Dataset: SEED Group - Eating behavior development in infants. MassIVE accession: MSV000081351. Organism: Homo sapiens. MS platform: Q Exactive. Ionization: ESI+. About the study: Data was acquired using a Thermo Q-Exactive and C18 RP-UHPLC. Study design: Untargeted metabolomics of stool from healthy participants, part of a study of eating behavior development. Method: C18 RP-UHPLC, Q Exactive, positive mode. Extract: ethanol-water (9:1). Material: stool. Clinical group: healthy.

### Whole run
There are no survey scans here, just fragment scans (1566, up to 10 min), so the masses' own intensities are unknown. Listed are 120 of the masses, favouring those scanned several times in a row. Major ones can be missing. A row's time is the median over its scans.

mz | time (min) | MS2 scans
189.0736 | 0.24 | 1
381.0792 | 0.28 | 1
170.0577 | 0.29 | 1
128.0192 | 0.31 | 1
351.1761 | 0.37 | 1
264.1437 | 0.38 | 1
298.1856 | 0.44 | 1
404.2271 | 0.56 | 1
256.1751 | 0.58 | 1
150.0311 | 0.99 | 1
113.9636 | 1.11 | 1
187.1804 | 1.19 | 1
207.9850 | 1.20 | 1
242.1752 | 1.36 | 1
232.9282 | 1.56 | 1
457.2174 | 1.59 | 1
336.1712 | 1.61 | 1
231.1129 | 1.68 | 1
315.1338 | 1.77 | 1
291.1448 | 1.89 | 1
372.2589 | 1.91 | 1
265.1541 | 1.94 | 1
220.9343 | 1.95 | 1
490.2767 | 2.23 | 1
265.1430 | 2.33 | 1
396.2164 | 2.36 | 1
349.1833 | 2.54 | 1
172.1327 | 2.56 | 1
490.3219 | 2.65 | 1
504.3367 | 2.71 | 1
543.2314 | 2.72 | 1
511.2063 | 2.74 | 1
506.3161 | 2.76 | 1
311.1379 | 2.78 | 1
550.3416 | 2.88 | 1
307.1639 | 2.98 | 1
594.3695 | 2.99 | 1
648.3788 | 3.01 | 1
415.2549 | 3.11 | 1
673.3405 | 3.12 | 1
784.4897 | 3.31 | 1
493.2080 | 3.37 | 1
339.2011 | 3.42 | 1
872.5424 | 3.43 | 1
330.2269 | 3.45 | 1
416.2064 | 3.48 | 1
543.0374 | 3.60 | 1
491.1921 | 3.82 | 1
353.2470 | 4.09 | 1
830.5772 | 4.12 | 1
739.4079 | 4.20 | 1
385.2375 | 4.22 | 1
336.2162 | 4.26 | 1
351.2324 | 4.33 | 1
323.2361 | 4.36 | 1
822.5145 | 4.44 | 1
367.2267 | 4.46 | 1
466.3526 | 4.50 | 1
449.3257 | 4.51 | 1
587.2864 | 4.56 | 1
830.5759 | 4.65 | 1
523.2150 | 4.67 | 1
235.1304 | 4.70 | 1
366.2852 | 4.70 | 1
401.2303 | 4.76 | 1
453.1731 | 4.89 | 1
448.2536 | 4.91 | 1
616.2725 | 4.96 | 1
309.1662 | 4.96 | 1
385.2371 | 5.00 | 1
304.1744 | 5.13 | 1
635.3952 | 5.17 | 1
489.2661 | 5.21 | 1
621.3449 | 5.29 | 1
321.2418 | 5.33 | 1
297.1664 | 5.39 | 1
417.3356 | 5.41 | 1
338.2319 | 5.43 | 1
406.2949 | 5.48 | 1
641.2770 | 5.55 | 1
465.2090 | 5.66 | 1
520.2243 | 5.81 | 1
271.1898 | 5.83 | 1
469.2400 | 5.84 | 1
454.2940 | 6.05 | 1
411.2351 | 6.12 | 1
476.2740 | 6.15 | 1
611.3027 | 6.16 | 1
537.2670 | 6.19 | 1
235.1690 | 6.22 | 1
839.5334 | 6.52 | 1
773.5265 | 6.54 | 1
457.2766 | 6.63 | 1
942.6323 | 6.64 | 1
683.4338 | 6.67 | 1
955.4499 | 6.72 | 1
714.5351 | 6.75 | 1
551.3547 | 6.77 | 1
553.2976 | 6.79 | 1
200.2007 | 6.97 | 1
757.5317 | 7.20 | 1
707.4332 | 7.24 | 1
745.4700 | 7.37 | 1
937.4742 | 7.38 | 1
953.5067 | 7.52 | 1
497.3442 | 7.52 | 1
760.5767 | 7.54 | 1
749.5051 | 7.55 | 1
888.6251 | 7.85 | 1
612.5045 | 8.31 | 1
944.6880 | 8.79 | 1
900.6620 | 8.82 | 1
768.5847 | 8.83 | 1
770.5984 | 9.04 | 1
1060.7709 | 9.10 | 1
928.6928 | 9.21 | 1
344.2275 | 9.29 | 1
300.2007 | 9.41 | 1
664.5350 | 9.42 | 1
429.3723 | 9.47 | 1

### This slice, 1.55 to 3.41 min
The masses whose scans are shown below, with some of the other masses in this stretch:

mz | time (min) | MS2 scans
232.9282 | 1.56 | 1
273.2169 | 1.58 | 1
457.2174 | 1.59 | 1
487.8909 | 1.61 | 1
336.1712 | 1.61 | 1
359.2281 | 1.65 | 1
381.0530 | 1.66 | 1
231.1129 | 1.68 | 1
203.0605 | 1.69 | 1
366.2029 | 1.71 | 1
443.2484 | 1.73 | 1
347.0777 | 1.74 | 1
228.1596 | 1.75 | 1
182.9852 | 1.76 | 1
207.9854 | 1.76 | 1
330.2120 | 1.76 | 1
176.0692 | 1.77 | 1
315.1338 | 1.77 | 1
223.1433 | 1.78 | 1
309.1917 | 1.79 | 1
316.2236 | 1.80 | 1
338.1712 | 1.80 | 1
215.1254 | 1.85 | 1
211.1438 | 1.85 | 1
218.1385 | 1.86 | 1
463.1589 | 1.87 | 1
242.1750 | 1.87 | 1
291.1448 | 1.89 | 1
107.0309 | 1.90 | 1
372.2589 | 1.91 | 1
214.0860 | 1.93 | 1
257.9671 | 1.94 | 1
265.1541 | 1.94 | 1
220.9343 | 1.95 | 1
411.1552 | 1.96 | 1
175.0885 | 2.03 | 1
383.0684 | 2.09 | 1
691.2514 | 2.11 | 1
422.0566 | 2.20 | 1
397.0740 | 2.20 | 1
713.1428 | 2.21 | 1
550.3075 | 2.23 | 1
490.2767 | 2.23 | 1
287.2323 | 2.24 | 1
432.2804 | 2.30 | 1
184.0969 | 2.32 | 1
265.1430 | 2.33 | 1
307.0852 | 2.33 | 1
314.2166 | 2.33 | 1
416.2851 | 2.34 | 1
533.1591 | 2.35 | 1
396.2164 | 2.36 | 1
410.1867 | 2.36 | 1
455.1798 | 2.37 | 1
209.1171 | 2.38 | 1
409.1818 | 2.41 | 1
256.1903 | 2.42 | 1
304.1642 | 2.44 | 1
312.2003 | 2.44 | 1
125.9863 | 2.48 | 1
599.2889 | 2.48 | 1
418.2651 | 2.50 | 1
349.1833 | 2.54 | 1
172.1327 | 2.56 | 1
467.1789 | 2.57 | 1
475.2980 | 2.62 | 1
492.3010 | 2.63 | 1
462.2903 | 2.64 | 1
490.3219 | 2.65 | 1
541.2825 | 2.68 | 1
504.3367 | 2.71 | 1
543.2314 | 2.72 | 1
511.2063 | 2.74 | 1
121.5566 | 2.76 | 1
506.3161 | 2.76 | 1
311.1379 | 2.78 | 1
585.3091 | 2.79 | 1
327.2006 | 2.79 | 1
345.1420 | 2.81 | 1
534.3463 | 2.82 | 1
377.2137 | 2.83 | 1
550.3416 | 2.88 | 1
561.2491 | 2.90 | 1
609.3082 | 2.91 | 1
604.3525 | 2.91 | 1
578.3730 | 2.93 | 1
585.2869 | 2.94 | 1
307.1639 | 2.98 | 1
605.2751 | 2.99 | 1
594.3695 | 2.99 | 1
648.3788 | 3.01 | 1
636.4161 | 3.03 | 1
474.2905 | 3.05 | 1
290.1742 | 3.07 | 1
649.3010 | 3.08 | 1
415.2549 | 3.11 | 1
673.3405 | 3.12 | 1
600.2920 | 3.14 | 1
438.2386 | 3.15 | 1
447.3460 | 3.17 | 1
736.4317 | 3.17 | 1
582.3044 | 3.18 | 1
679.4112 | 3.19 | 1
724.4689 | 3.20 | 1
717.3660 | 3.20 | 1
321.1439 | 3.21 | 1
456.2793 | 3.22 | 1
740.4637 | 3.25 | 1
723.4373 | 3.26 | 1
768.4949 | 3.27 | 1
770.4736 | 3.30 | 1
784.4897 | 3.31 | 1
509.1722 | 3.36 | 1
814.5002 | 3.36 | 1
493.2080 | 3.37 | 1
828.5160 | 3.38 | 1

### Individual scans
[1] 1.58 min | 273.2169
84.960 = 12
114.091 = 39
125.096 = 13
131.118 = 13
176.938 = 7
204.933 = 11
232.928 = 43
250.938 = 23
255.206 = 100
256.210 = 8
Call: C14H29N2O3+; most likely C14H28N2O3 as [M+H]+. No structure assigned.
Fragment ions: 255.206 = C14H27N2O2+; 131.118 = C6H15N2O+; 125.096 = C8H13O+; 114.091 = C6H12NO+

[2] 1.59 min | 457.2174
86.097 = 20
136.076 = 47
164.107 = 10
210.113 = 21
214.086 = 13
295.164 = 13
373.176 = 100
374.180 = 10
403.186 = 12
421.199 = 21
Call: C21H33N2O9+; most likely C21H32N2O9 as [M+H]+. No structure assigned.
Fragment ions: 403.186 = C21H27N2O6+; 373.176 = C20H25N2O5+; 214.086 = C13H12NO2+; 210.113 = C11H16NO3+; 164.107 = C10H14NO+; 136.076 = C8H10NO+; 86.097 = C5H12N+

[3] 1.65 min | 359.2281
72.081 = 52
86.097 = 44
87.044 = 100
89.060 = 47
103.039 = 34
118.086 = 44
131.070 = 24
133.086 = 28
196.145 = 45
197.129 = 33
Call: C16H31N4O5+; most likely C16H30N4O5 as [M+H]+. No structure assigned.
Fragment ions: 197.129 = C10H17N2O2+; 196.145 = C10H18N3O+; 131.070 = C6H11O3+; 118.086 = C5H12NO2+; 103.039 = C4H7O3+; 89.060 = C4H9O2+; 87.044 = C4H7O2+; 86.097 = C5H12N+; 72.081 = C4H10N+

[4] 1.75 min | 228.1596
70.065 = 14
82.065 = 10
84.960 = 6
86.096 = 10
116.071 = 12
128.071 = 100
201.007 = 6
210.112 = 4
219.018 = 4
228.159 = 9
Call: C12H22NO3+; most likely C12H21NO3 as [M+H]+. No structure assigned. Class: Carboxylic acids and derivatives.
Fragment ions: 228.159 = precursor; 128.071 = C6H10NO2+; 116.071 = C5H10NO2+; 86.096 = C5H12N+; 82.065 = C5H8N+; 70.065 = C4H8N+

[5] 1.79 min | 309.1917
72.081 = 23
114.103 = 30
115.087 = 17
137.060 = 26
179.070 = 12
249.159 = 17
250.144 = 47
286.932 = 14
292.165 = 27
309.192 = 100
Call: C15H25N4O3+; most likely C15H24N4O3 as [M+H]+. No structure assigned.
Fragment ions: 309.192 = precursor; 292.165 = C15H22N3O3+; 250.144 = C14H20NO3+; 249.159 = C14H21N2O2+; 179.070 = C10H11O3+; 137.060 = C8H9O2+; 115.087 = C5H11N2O+; 114.103 = C5H12N3+; 72.081 = C4H10N+
Candidates for C15H24N4O3 [M+H]+, with the chance of each: 0.13 COc1cc(CCC(=O)NCCCCNC(=N)N)ccc1O (in silico); 0.07 COc1ccc(CCC(=O)NCCCCNC(=N)N)cc1O (in silico); 0.80 other

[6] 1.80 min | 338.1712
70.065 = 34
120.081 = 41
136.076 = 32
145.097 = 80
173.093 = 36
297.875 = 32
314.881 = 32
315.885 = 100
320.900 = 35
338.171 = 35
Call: C16H24N3O5+; most likely C16H23N3O5 as [M+H]+. No structure assigned.
Fragment ions: 338.171 = precursor; 173.093 = C7H13N2O3+; 145.097 = C6H13N2O2+; 136.076 = C8H10NO+; 120.081 = C8H10N+; 70.065 = C4H8N+
Candidates for C16H23N3O5 [M+H]+, with the chance of each: 0.19 Thr-Ala-Phe, CC(NC(=O)C(N)C(C)O)C(=O)NC(Cc1ccccc1)C(=O)O; 0.06 CC(C)(NC(=O)C(N)CO)C(=O)NC(Cc1ccccc1)C(=O)O (in silico); 0.04 Ala-Thr-Phe, CC(N)C(=O)NC(C(=O)NC(Cc1ccccc1)C(=O)O)C(C)O; 0.71 other

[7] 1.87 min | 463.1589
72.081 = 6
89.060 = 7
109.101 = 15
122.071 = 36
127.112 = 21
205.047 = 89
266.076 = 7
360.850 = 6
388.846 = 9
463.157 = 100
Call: Low-mass fragments fit 127.112 C8H15O+, 122.071 C6H8N3+, 109.101 C8H13+, 89.060 C4H9O2+, 72.081 C4H10N+. Formula candidates: C17H28N4O9P+, score 0.20. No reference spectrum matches.

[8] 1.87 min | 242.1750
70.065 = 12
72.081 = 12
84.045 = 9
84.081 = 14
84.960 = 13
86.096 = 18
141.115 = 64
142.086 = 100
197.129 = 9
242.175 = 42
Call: C13H24NO3+; most likely C13H23NO3 as [M+H]+. No structure assigned.
Fragment ions: 242.175 = precursor; 142.086 = C7H12NO2+; 86.096 = C5H12N+; 84.081 = C5H10N+; 84.045 = C4H6NO+; 72.081 = C4H10N+; 70.065 = C4H8N+

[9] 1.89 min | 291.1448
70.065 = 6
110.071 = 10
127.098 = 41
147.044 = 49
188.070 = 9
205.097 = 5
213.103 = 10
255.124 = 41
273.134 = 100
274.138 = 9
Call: Best ion formula, uncertain: C14H19N4O3+.
Fragment ions: 273.134 = C14H17N4O2+; 255.124 = C14H15N4O+; 213.103 = C13H13N2O+; 205.097 = C11H13N2O2+; 188.070 = C11H10NO2+; 147.044 = C9H7O2+; 127.098 = C5H11N4+; 110.071 = C5H8N3+; 70.065 = C4H8N+

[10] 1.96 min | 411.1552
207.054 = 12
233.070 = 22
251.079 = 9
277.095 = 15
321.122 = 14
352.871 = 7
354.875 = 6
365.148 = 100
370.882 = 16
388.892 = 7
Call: C22H23N2O6+ fits the precursor's mass; [M+H]+ of C22H22N2O6. Structure not assigned.
Fragment ions: 365.148 = C21H21N2O4+; 321.122 = C19H17N2O3+; 277.095 = C14H15NO5+•; 233.070 = C15H9N2O+; 207.054 = C13H7N2O+

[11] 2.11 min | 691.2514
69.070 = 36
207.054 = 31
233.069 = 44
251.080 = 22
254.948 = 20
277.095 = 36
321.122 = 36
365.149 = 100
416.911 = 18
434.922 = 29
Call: Low-mass fragments fit 69.070 C5H9+. No confident formula. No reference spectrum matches.

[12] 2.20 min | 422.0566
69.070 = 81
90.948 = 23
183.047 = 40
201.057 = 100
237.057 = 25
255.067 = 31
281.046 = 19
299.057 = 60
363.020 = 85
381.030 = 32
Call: Low-mass fragments fit 69.070 C5H9+. Formula candidates: C15H20NO9S2+, score 0.32; C18H17ClN3O5S+, score 0.19. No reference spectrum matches.

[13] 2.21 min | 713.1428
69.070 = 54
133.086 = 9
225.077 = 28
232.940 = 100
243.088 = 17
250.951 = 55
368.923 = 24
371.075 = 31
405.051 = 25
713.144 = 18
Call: Low-mass fragments fit 69.070 C5H9+. No confident formula. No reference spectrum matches.

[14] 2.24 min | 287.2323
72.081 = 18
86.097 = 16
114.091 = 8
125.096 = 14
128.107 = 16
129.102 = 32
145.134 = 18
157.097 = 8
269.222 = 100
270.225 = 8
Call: C15H31N2O3+; most likely C15H30N2O3 as [M+H]+. No structure assigned.
Fragment ions: 269.222 = C15H29N2O2+; 157.097 = C7H13N2O2+; 145.134 = C7H17N2O+; 129.102 = C6H13N2O+; 128.107 = C7H14NO+; 125.096 = C8H13O+; 114.091 = C6H12NO+; 86.097 = C5H12N+; 72.081 = C4H10N+
Candidates for C15H30N2O3 [M+H]+, with the chance of each: 0.13 CCCCCC(O)CC(=O)NCCCCCNC(C)=O (in silico); 0.87 other

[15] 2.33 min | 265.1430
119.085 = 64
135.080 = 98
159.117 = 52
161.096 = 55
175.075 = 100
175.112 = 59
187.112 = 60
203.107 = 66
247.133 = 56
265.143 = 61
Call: Formula only (level 4): ion C15H21O4+; adduct uncertain.
Fragment ions: 265.143 = precursor; 247.133 = C15H19O3+; 203.107 = C13H15O2+; 187.112 = C13H15O+; 175.112 = C12H15O+; 175.075 = C11H11O2+; 161.096 = C11H13O+; 159.117 = C12H15+; 135.080 = C9H11O+; 119.085 = C9H11+

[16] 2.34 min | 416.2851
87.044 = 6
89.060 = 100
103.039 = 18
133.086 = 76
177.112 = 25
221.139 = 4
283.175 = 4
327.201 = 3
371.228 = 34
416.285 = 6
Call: C18H42NO9+; most likely C18H38O9 as [M+NH4]+. No structure assigned. Class: Organooxygen compounds.
Fragment ions: 416.285 = precursor; 371.228 = C16H35O9+; 283.175 = C12H27O7+; 177.112 = C8H17O4+; 103.039 = C4H7O3+; 89.060 = C4H9O2+; 87.044 = C4H7O2+
Candidates for C18H38O9 [M+NH4]+, with the chance of each: 0.41 3,6,9,12,15,18,21,24-octaoxahexacosan-1-ol, CCOCCOCCOCCOCCOCCOCCOCCOCCO; 0.59 other

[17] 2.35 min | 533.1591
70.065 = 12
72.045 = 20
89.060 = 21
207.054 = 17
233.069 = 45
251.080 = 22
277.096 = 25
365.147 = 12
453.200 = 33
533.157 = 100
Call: Low-mass fragments fit 89.060 C4H9O2+, 72.045 C3H6NO+, 70.065 C4H8N+. No confident formula. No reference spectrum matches.

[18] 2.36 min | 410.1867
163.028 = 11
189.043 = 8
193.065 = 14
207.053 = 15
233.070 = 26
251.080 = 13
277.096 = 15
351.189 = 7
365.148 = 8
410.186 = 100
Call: No confident formula. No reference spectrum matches.

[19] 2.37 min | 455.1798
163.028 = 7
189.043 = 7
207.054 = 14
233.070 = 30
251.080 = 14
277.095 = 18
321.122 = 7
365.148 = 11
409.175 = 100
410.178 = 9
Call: Reads as metal adduct ion.

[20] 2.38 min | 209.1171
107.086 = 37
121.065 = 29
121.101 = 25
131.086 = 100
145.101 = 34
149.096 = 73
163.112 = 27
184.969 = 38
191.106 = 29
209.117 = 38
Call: [M+H-H2O]+ of C12H18O4; a weak lead is 12-hydroxyjasmonic acid, O=C(O)CC1CCC(=O)C1CC=CCCO or something close to it.
Fragment ions: 209.117 = precursor; 191.106 = C12H15O2+; 163.112 = C11H15O+; 149.096 = C10H13O+; 145.101 = C11H13+; 131.086 = C10H11+; 121.101 = C9H13+; 121.065 = C8H9O+; 107.086 = C8H11+
Candidates for C12H18O4 [M+H-H2O]+, with the chance of each: 0.22 12-hydroxyjasmonic acid, O=C(O)CC1CCC(=O)C1CC=CCCO; 0.06 4'-hydroxyjasmonic acid, CC(O)C=CCC1C(=O)CCC1CC(=O)O; 0.72 other

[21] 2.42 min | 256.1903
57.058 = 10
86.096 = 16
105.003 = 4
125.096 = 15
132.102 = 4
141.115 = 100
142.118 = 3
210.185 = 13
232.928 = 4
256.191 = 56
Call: Best ion formula, uncertain: C14H26NO3+.
Fragment ions: 256.191 = precursor; 210.185 = C13H24NO+; 125.096 = C8H13O+; 86.096 = C5H12N+

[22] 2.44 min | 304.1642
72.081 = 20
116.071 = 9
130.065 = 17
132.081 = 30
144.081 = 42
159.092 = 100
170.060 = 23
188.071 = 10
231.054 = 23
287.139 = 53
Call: Likely tryptophylvaline, CC(C)C(NC(=O)C(N)Cc1c[nH]c2ccccc12)C(=O)O or a close isomer (C16H21N3O3, [M+H]+).
Fragment ions: 287.139 = C16H19N2O3+; 188.071 = C11H10NO2+; 170.060 = C11H8NO+; 159.092 = C10H11N2+; 144.081 = C10H10N+; 132.081 = C9H10N+; 130.065 = C9H8N+; 116.071 = C5H10NO2+; 72.081 = C4H10N+

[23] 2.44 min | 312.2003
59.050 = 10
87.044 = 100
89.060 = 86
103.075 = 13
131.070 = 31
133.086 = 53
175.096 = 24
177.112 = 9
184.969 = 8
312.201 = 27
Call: C13H30NO7+; most likely C13H26O7 as [M+NH4]+. No structure assigned.
Fragment ions: 312.201 = precursor; 177.112 = C8H17O4+; 131.070 = C6H11O3+; 103.075 = C5H11O2+; 89.060 = C4H9O2+; 87.044 = C4H7O2+; 59.050 = C3H7O+
Candidates for C13H26O7 [M+NH4]+, with the chance of each: 0.29 COCCOCCOCCOCCOCCC(=O)OC; 0.04 OCCOCCOCCOCCOCCOCC1CO1; 0.04 COCCOCCOCCOCCOCCOCC=O; 0.63 other

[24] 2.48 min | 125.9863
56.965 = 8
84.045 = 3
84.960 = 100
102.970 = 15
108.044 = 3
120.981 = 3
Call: Probably not a sample metabolite as such: calcium adduct ion, CaC3H4NO2+.

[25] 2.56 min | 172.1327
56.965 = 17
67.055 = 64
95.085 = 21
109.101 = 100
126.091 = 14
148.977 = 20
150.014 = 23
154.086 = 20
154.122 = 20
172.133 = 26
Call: Ion formula C9H18NO2+; adduct and structure open.
Fragment ions: 172.133 = precursor; 154.122 = C9H16NO+; 126.091 = C7H12NO+; 109.101 = C8H13+; 95.085 = C7H11+; 67.055 = C5H7+
Candidates for C9H17NO2 [M+H]+, with the chance of each: 0.15 gabapentin, NCC1(CC(=O)O)CCCCC1; 0.85 other

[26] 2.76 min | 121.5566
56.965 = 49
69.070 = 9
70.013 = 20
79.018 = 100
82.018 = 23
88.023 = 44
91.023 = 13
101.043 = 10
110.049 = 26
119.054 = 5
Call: No confident formula. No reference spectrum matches.

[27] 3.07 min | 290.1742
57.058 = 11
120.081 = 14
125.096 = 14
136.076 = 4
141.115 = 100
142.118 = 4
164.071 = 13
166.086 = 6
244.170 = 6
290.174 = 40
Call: Best ion formula, uncertain: C17H24NO3+.
Fragment ions: 290.174 = precursor; 244.170 = C16H22NO+; 166.086 = C9H12NO2+; 164.071 = C9H10NO2+; 136.076 = C8H10NO+; 125.096 = C8H13O+; 120.081 = C8H10N+

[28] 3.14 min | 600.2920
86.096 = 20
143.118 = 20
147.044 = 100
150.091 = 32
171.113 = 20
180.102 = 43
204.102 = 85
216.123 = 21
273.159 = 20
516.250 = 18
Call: C31H42N3O9+; most likely C31H41N3O9 as [M+H]+. No structure assigned.
Fragment ions: 516.250 = C30H34N3O5+; 273.159 = C16H21N2O2+; 216.123 = C10H18NO4+; 204.102 = C12H14NO2+; 180.102 = C10H14NO2+; 171.113 = C8H15N2O2+; 150.091 = C9H12NO+; 147.044 = C9H7O2+; 143.118 = C7H15N2O+; 86.096 = C5H12N+
Candidates for C31H41N3O9 [M+H]+, with the chance of each: 0.14 O=C(C=Cc1ccc(O)cc1)NCCCN(CCCCNCC(=O)C(O)C(O)C(O)CO)C(=O)C=Cc1ccc(O)cc1 (in silico); 0.86 other

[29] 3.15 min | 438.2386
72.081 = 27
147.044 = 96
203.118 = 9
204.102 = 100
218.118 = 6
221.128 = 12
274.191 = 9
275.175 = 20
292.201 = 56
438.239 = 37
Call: Level 2: Dicoumaroyl Spermidine | C25H31N3O4 | [M+H]+ | O=C(C=Cc1ccc(O)cc1)NCCCCNCCCNC(=O)C=Cc1ccc(O)cc1.
Fragment ions: 438.239 = precursor; 292.201 = C16H26N3O2+; 275.175 = C16H23N2O2+; 274.191 = C16H24N3O+; 221.128 = C12H17N2O2+ (piece *NCCCNC(=O)C=Cc1ccc(O)cc1); 204.102 = C12H14NO2+ (piece *CCCNC(=O)C=Cc1ccc(O)cc1); 203.118 = C12H15N2O+; 147.044 = C9H7O2+ coumaroyl acylium; 72.081 = C4H10N+

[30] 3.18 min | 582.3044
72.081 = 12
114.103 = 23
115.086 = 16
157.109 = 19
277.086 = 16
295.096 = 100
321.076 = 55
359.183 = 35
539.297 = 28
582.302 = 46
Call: C29H40N7O6+; most likely C29H39N7O6 as [M+H]+. No structure assigned.
Fragment ions: 582.302 = precursor; 539.297 = C28H39N6O5+; 359.183 = C17H23N6O3+; 321.076 = C19H13O5+; 295.096 = C18H15O4+; 277.086 = C18H13O3+; 157.109 = C6H13N4O+; 115.086 = C5H11N2O+; 114.103 = C5H12N3+; 72.081 = C4H10N+
Candidates for C29H39N7O6 [M+H]+, with the chance of each: 0.17 COc1cc(C2Oc3ccc(C=CC(=O)NCCCCNC(N)=O)cc3C2C(=O)NCCCCNC(=N)N)ccc1O (in silico); 0.83 other

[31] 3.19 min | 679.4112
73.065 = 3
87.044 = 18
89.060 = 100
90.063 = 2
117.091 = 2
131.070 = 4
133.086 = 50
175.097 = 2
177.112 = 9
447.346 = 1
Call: [M+H]+ of C30H62O16, probably HO-PEG15-OH, OCCOCCOCCOCCOCCOCCOCCOCCOCCOCCOCCOCCOCCOCCOCCO. Class: Organooxygen compounds.
Fragment ions: 177.112 = C8H17O4+ (piece *CCOCCOCCOCCO); 131.070 = C6H11O3+; 89.060 = C4H9O2+ (piece *CCOCCO); 87.044 = C4H7O2+
Candidates for C30H62O16 [M+H]+, with the chance of each: 0.86 HO-PEG15-OH, OCCOCCOCCOCCOCCOCCOCCOCCOCCOCCOCCOCCOCCOCCOCCO; 0.14 other

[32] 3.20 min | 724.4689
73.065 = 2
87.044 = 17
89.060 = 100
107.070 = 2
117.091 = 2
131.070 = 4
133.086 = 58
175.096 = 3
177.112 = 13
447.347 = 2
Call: Best ion formula, uncertain: C32H70NO16+.
Fragment ions: 177.112 = C8H17O4+; 131.070 = C6H11O3+; 89.060 = C4H9O2+; 87.044 = C4H7O2+
Candidates for C32H66O16 [M+NH4]+, with the chance of each: 0.11 OCCOCCOCCOCCOCCOCCOCCOCCCCOCCOCCOCCOCCOCCOCCOCCO (in silico); 0.04 CCOCCOCCOCCOCCOCCOCCOCCOCCOCCOCCOCCOCCOCCOCCOCCO; 0.85 other

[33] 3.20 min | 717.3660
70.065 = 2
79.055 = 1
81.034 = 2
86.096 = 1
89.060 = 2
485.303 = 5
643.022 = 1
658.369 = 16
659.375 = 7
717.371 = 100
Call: Comes out with scan 31, and the two masses fit one molecule, C30H62O16, as [M+H]+ there and [M+K]+ here. Without that clue: Low-mass fragments fit 89.060 C4H9O2+, 86.096 C5H12N+, 81.034 C5H5O+, 79.055 C6H7+, 70.065 C4H8N+. No confident formula. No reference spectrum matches.

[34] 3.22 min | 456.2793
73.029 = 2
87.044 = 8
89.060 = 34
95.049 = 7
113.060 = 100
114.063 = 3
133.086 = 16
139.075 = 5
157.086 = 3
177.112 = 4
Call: Tentatively C=C(C)C(=O)OCCOCCOCCOCCOCCOCCOCCOCCO (C20H38O10, [M+NH4]+).
Fragment ions: 139.075 = C8H11O2+; 113.060 = C6H9O2+; 95.049 = C6H7O+; 89.060 = C4H9O2+; 87.044 = C4H7O2+
Candidates for C20H38O10 [M+NH4]+, with the chance of each: 0.64 C=C(C)C(=O)OCCOCCOCCOCCOCCOCCOCCOCCO; 0.04 C#COCCOCCOCCOCCOCCOCCOCCOCCOCCO; 0.32 other

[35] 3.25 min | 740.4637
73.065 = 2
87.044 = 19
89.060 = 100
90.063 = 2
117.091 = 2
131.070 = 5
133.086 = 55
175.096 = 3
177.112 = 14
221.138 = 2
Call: [M+NH4]+ of C32H66O17, probably HO-PEG16-OH, OCCOCCOCCOCCOCCOCCOCCOCCOCCOCCOCCOCCOCCOCCOCCOCCO. Class: Organooxygen compounds.
Fragment ions: 177.112 = C8H17O4+ (piece *CCOCCOCCOCCO); 131.070 = C6H11O3+; 89.060 = C4H9O2+ (piece *CCOCCO); 87.044 = C4H7O2+
Candidates for C32H66O17 [M+NH4]+, with the chance of each: 0.84 HO-PEG16-OH, OCCOCCOCCOCCOCCOCCOCCOCCOCCOCCOCCOCCOCCOCCOCCOCCO; 0.16 other

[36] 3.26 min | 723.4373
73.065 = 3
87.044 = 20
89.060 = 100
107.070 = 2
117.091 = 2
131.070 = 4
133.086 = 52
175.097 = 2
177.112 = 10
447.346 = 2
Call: Appears at about the same time as scan 35, and the two masses fit one molecule, C32H66O17, as [M+NH4]+ there and [M+H]+ here. HO-PEG16-OH, OCCOCCOCCOCCOCCOCCOCCOCCOCCOCCOCCOCCOCCOCCOCCOCCO; C32H66O17, [M+H]+. No standard was run. Class: Organooxygen compounds.
Fragment ions: 177.112 = C8H17O4+ (piece *CCOCCOCCOCCO); 131.070 = C6H11O3+; 89.060 = C4H9O2+ (piece *CCOCCO); 87.044 = C4H7O2+
Candidates for C32H66O17 [M+H]+, with the chance of each: 0.95 HO-PEG16-OH, OCCOCCOCCOCCOCCOCCOCCOCCOCCOCCOCCOCCOCCOCCOCCOCCO; 0.05 other

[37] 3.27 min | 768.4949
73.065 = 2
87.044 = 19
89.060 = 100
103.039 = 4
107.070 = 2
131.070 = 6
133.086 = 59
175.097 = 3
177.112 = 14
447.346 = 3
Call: C34H74NO17+; most likely C34H70O17 as [M+NH4]+. No structure assigned. Class: Organooxygen compounds.
Fragment ions: 177.112 = C8H17O4+; 131.070 = C6H11O3+; 103.039 = C4H7O3+; 89.060 = C4H9O2+; 87.044 = C4H7O2+
Candidates for C34H70O17 [M+NH4]+, with the chance of each: 0.07 CCC(CO)(COCCOCCOCCOCCOCCOCCOCCO)COCCOCCOCCOCCOCCOCCOCCO (in silico); 0.04 CCC(COCCOCCOCCOCCO)(COCCOCCOCCOCCOCCO)COCCOCCOCCOCCOCCO (in silico); 0.89 other

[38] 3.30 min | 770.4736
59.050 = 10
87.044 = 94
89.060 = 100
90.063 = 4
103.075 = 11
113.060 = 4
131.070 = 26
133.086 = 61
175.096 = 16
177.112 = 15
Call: Best ion formula, uncertain: C33H72NO18+.
Fragment ions: 177.112 = C8H17O4+; 175.096 = C8H15O4+; 131.070 = C6H11O3+; 103.075 = C5H11O2+; 89.060 = C4H9O2+; 87.044 = C4H7O2+; 59.050 = C3H7O+

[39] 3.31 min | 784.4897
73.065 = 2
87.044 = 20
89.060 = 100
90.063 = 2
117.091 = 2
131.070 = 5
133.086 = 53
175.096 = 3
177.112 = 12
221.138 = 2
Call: [M+NH4]+ of C34H70O18, probably HO-PEG17-OH, OCCOCCOCCOCCOCCOCCOCCOCCOCCOCCOCCOCCOCCOCCOCCOCCOCCO. Class: Organooxygen compounds.
Fragment ions: 177.112 = C8H17O4+ (piece *CCOCCOCCOCCO); 131.070 = C6H11O3+; 89.060 = C4H9O2+ (piece *CCOCCO); 87.044 = C4H7O2+
Candidates for C34H70O18 [M+NH4]+, with the chance of each: 0.87 HO-PEG17-OH, OCCOCCOCCOCCOCCOCCOCCOCCOCCOCCOCCOCCOCCOCCOCCOCCOCCO; 0.13 other

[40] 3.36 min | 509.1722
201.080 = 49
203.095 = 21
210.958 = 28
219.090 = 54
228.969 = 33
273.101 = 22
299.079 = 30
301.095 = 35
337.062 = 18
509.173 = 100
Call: Reads as metal adduct ion.

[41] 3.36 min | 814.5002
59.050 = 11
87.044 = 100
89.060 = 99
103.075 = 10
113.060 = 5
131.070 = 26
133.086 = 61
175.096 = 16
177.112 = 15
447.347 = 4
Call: C35H76NO19+; most likely C35H72O19 as [M+NH4]+. No structure assigned. This scan alone may not settle the call.
Fragment ions: 447.347 = C28H47O4+; 177.112 = C8H17O4+; 175.096 = C8H15O4+; 131.070 = C6H11O3+; 113.060 = C6H9O2+; 103.075 = C5H11O2+; 89.060 = C4H9O2+; 87.044 = C4H7O2+; 59.050 = C3H7O+
Candidates for C35H72O19 [M+NH4]+, with the chance of each: 0.06 OCCOCCOCCOCCOCCOCCOCCOCCOCCOCCOCCOCCOCCOCCOCCOCCOCC(O)CO (in silico); 0.04 OCCOCCOCCOCCOCC(COCCOCCOCCO)(COCCOCCOCCOCCO)COCCOCCOCCOCCO; 0.90 other

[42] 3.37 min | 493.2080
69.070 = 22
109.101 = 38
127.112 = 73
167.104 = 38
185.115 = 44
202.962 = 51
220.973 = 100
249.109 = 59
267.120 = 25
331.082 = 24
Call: C20H38NaO10S+; most likely C20H38O10S as [M+Na]+. No structure assigned.
Fragment ions: 331.082 = C12H20NaO7S+; 220.973 = C4H6NaO7S+; 202.962 = C4H4NaO6S+; 185.115 = C8H18NaO3+; 167.104 = C8H16NaO2+; 127.112 = C8H15O+; 109.101 = C8H13+; 69.070 = C5H9+

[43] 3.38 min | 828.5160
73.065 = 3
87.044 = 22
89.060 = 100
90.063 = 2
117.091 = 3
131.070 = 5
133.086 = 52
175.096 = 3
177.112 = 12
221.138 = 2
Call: [M+NH4]+ of C36H74O19, probably OCCOCCOCCOCCOCCOCCOCCOCCOCCOCCOCCOCCOCCOCCOCCOCCOCCOCCO. Class: Organooxygen compounds.
Fragment ions: 177.112 = C8H17O4+ (piece *CCOCCOCCOCCO); 131.070 = C6H11O3+; 89.060 = C4H9O2+ (piece *CCOCCO); 87.044 = C4H7O2+
Candidates for C36H74O19 [M+NH4]+, with the chance of each: 0.70 OCCOCCOCCOCCOCCOCCOCCOCCOCCOCCOCCOCCOCCOCCOCCOCCOCCOCCO; 0.30 other

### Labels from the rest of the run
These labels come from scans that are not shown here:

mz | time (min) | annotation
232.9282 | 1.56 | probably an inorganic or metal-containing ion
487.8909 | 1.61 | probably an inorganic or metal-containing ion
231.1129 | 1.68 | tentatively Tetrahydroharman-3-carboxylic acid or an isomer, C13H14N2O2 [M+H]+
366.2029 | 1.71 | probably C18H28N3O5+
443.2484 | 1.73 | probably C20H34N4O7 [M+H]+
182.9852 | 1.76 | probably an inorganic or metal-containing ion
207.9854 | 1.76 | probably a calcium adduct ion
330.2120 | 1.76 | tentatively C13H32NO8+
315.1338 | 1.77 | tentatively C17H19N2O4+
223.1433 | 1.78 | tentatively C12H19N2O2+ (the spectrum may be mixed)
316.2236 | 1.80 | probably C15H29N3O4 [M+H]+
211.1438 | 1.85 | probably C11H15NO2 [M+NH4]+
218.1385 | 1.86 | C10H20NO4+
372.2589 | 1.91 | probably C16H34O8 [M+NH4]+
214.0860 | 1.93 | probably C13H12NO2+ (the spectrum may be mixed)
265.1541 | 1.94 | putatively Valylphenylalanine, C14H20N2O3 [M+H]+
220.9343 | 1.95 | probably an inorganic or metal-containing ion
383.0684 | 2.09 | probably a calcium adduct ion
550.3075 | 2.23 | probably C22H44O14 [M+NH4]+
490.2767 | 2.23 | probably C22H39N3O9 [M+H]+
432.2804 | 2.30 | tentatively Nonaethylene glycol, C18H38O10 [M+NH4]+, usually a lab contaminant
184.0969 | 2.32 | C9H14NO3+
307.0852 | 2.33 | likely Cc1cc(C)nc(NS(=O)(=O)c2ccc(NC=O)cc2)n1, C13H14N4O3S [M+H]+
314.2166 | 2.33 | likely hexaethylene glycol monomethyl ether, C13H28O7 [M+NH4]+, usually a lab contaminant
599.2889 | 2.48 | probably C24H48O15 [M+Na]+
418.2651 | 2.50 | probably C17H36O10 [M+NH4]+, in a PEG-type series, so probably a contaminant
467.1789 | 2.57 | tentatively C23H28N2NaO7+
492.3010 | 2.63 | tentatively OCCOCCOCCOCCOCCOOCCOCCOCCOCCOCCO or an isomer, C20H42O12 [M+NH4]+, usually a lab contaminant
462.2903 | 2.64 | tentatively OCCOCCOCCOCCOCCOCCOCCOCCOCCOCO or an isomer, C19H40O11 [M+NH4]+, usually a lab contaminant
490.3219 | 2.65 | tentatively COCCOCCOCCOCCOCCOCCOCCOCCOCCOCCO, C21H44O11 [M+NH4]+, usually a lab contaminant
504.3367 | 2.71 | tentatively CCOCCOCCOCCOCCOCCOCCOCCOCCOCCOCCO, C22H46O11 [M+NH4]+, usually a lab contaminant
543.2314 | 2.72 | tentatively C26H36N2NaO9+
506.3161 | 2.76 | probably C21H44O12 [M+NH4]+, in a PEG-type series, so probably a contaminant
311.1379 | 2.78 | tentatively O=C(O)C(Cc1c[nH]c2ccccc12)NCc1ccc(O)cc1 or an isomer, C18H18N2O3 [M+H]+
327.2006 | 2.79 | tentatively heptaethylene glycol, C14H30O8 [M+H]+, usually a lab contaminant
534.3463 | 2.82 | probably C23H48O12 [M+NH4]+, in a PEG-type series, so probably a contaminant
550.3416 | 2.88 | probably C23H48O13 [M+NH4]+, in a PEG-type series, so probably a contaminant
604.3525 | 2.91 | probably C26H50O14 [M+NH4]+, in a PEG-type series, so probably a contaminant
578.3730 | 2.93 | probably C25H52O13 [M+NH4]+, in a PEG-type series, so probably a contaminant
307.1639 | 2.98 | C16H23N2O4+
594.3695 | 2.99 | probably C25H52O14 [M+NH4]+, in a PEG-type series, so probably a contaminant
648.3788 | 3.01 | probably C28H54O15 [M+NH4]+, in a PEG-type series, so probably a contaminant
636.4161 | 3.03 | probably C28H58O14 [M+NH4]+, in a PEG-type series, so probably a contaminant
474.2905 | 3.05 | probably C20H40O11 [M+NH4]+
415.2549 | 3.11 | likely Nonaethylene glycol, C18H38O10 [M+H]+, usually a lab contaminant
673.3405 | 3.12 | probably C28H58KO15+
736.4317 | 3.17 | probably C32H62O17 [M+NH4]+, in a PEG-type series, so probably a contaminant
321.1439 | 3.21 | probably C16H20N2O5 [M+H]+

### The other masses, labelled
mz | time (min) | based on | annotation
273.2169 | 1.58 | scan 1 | probably C14H28N2O3 [M+H]+
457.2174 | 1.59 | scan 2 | probably C21H32N2O9 [M+H]+
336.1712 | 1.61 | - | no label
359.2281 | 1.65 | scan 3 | probably C16H30N4O5 [M+H]+
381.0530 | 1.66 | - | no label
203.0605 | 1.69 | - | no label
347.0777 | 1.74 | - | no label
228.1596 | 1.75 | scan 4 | probably C12H21NO3 [M+H]+
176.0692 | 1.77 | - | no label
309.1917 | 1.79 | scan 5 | probably C15H24N4O3 [M+H]+
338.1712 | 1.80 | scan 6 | probably C16H23N3O5 [M+H]+
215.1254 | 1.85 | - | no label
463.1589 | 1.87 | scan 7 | no label
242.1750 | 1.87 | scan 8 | probably C13H23NO3 [M+H]+
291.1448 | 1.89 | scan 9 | tentatively C14H19N4O3+
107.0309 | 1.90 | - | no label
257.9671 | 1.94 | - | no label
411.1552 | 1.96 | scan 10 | probably C22H22N2O6 [M+H]+
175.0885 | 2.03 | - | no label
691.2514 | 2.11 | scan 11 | no label
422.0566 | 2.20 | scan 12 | no label
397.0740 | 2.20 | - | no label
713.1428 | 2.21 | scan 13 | no label
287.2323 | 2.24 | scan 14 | probably C15H30N2O3 [M+H]+
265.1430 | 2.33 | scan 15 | C15H21O4+
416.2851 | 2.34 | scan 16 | probably C18H38O9 [M+NH4]+
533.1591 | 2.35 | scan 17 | no label
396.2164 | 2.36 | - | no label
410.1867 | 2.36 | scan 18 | no label
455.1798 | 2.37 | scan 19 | probably a metal adduct ion
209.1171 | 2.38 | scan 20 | tentatively 12-hydroxyjasmonic acid or an isomer, C12H18O4 [M+H-H2O]+
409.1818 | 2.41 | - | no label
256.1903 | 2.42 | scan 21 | tentatively C14H26NO3+
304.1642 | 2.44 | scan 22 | likely tryptophylvaline or an isomer, C16H21N3O3 [M+H]+
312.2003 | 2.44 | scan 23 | probably C13H26O7 [M+NH4]+
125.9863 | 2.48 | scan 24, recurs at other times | probably a calcium adduct ion (perhaps background, or a peak's tail)
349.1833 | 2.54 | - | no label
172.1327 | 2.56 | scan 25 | C9H18NO2+
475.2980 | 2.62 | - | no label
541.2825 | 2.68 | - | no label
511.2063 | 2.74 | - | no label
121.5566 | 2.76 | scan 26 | no label
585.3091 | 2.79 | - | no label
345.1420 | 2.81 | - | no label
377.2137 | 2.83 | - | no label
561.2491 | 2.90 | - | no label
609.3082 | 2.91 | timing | probably [M+Na]+ of the molecule that gives 604.3525 (C26H50O14), in a PEG-type series, so probably a contaminant
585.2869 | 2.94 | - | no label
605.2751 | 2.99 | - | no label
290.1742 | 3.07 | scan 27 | tentatively C17H24NO3+
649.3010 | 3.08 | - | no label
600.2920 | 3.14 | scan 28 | probably C31H41N3O9 [M+H]+
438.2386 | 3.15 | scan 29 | putatively Dicoumaroyl Spermidine, C25H31N3O4 [M+H]+
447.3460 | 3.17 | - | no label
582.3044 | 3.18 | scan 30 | probably C29H39N7O6 [M+H]+
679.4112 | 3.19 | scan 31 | likely HO-PEG15-OH, C30H62O16 [M+H]+, usually a lab contaminant
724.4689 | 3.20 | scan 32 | tentatively C32H70NO16+, in a PEG-type series, so probably a contaminant
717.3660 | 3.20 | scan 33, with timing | probably [M+K]+ of the molecule that gives 679.4112 (likely HO-PEG15-OH), usually a lab contaminant
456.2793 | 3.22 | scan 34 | tentatively C=C(C)C(=O)OCCOCCOCCOCCOCCOCCOCCOCCO, C20H38O10 [M+NH4]+, usually a lab contaminant
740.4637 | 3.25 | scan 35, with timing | probably [M+NH4]+ of the molecule that gives 723.4373 (HO-PEG16-OH), usually a lab contaminant
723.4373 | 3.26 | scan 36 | HO-PEG16-OH, C32H66O17 [M+H]+, usually a lab contaminant
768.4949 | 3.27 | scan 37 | probably C34H70O17 [M+NH4]+, in a PEG-type series, so probably a contaminant
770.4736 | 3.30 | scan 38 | tentatively C33H72NO18+
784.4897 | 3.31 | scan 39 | likely HO-PEG17-OH, C34H70O18 [M+NH4]+, usually a lab contaminant
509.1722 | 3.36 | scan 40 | probably a metal adduct ion
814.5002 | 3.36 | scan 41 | probably C35H72O19 [M+NH4]+
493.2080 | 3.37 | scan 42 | probably C20H38O10S [M+Na]+
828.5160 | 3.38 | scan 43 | likely OCCOCCOCCOCCOCCOCCOCCOCCOCCOCCOCCOCCOCCOCCOCCOCCOCCOCCO, C36H74O19 [M+NH4]+, usually a lab contaminant

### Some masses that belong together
- At 2.91 min, 2 masses probably come from one molecule, C26H50O14, in a PEG-type series, so probably a contaminant: 604.3525 [M+NH4]+ and 609.3082 [M+Na]+.
- At 3.19 min, 2 masses probably come from one molecule, likely HO-PEG15-OH (C30H62O16), usually a lab contaminant: 679.4112 [M+H]+ and 717.3660 [M+K]+.
- At 3.26 min, 2 masses probably come from one molecule, HO-PEG16-OH (C32H66O17), usually a lab contaminant: 723.4373 [M+H]+ and 740.4637 [M+NH4]+.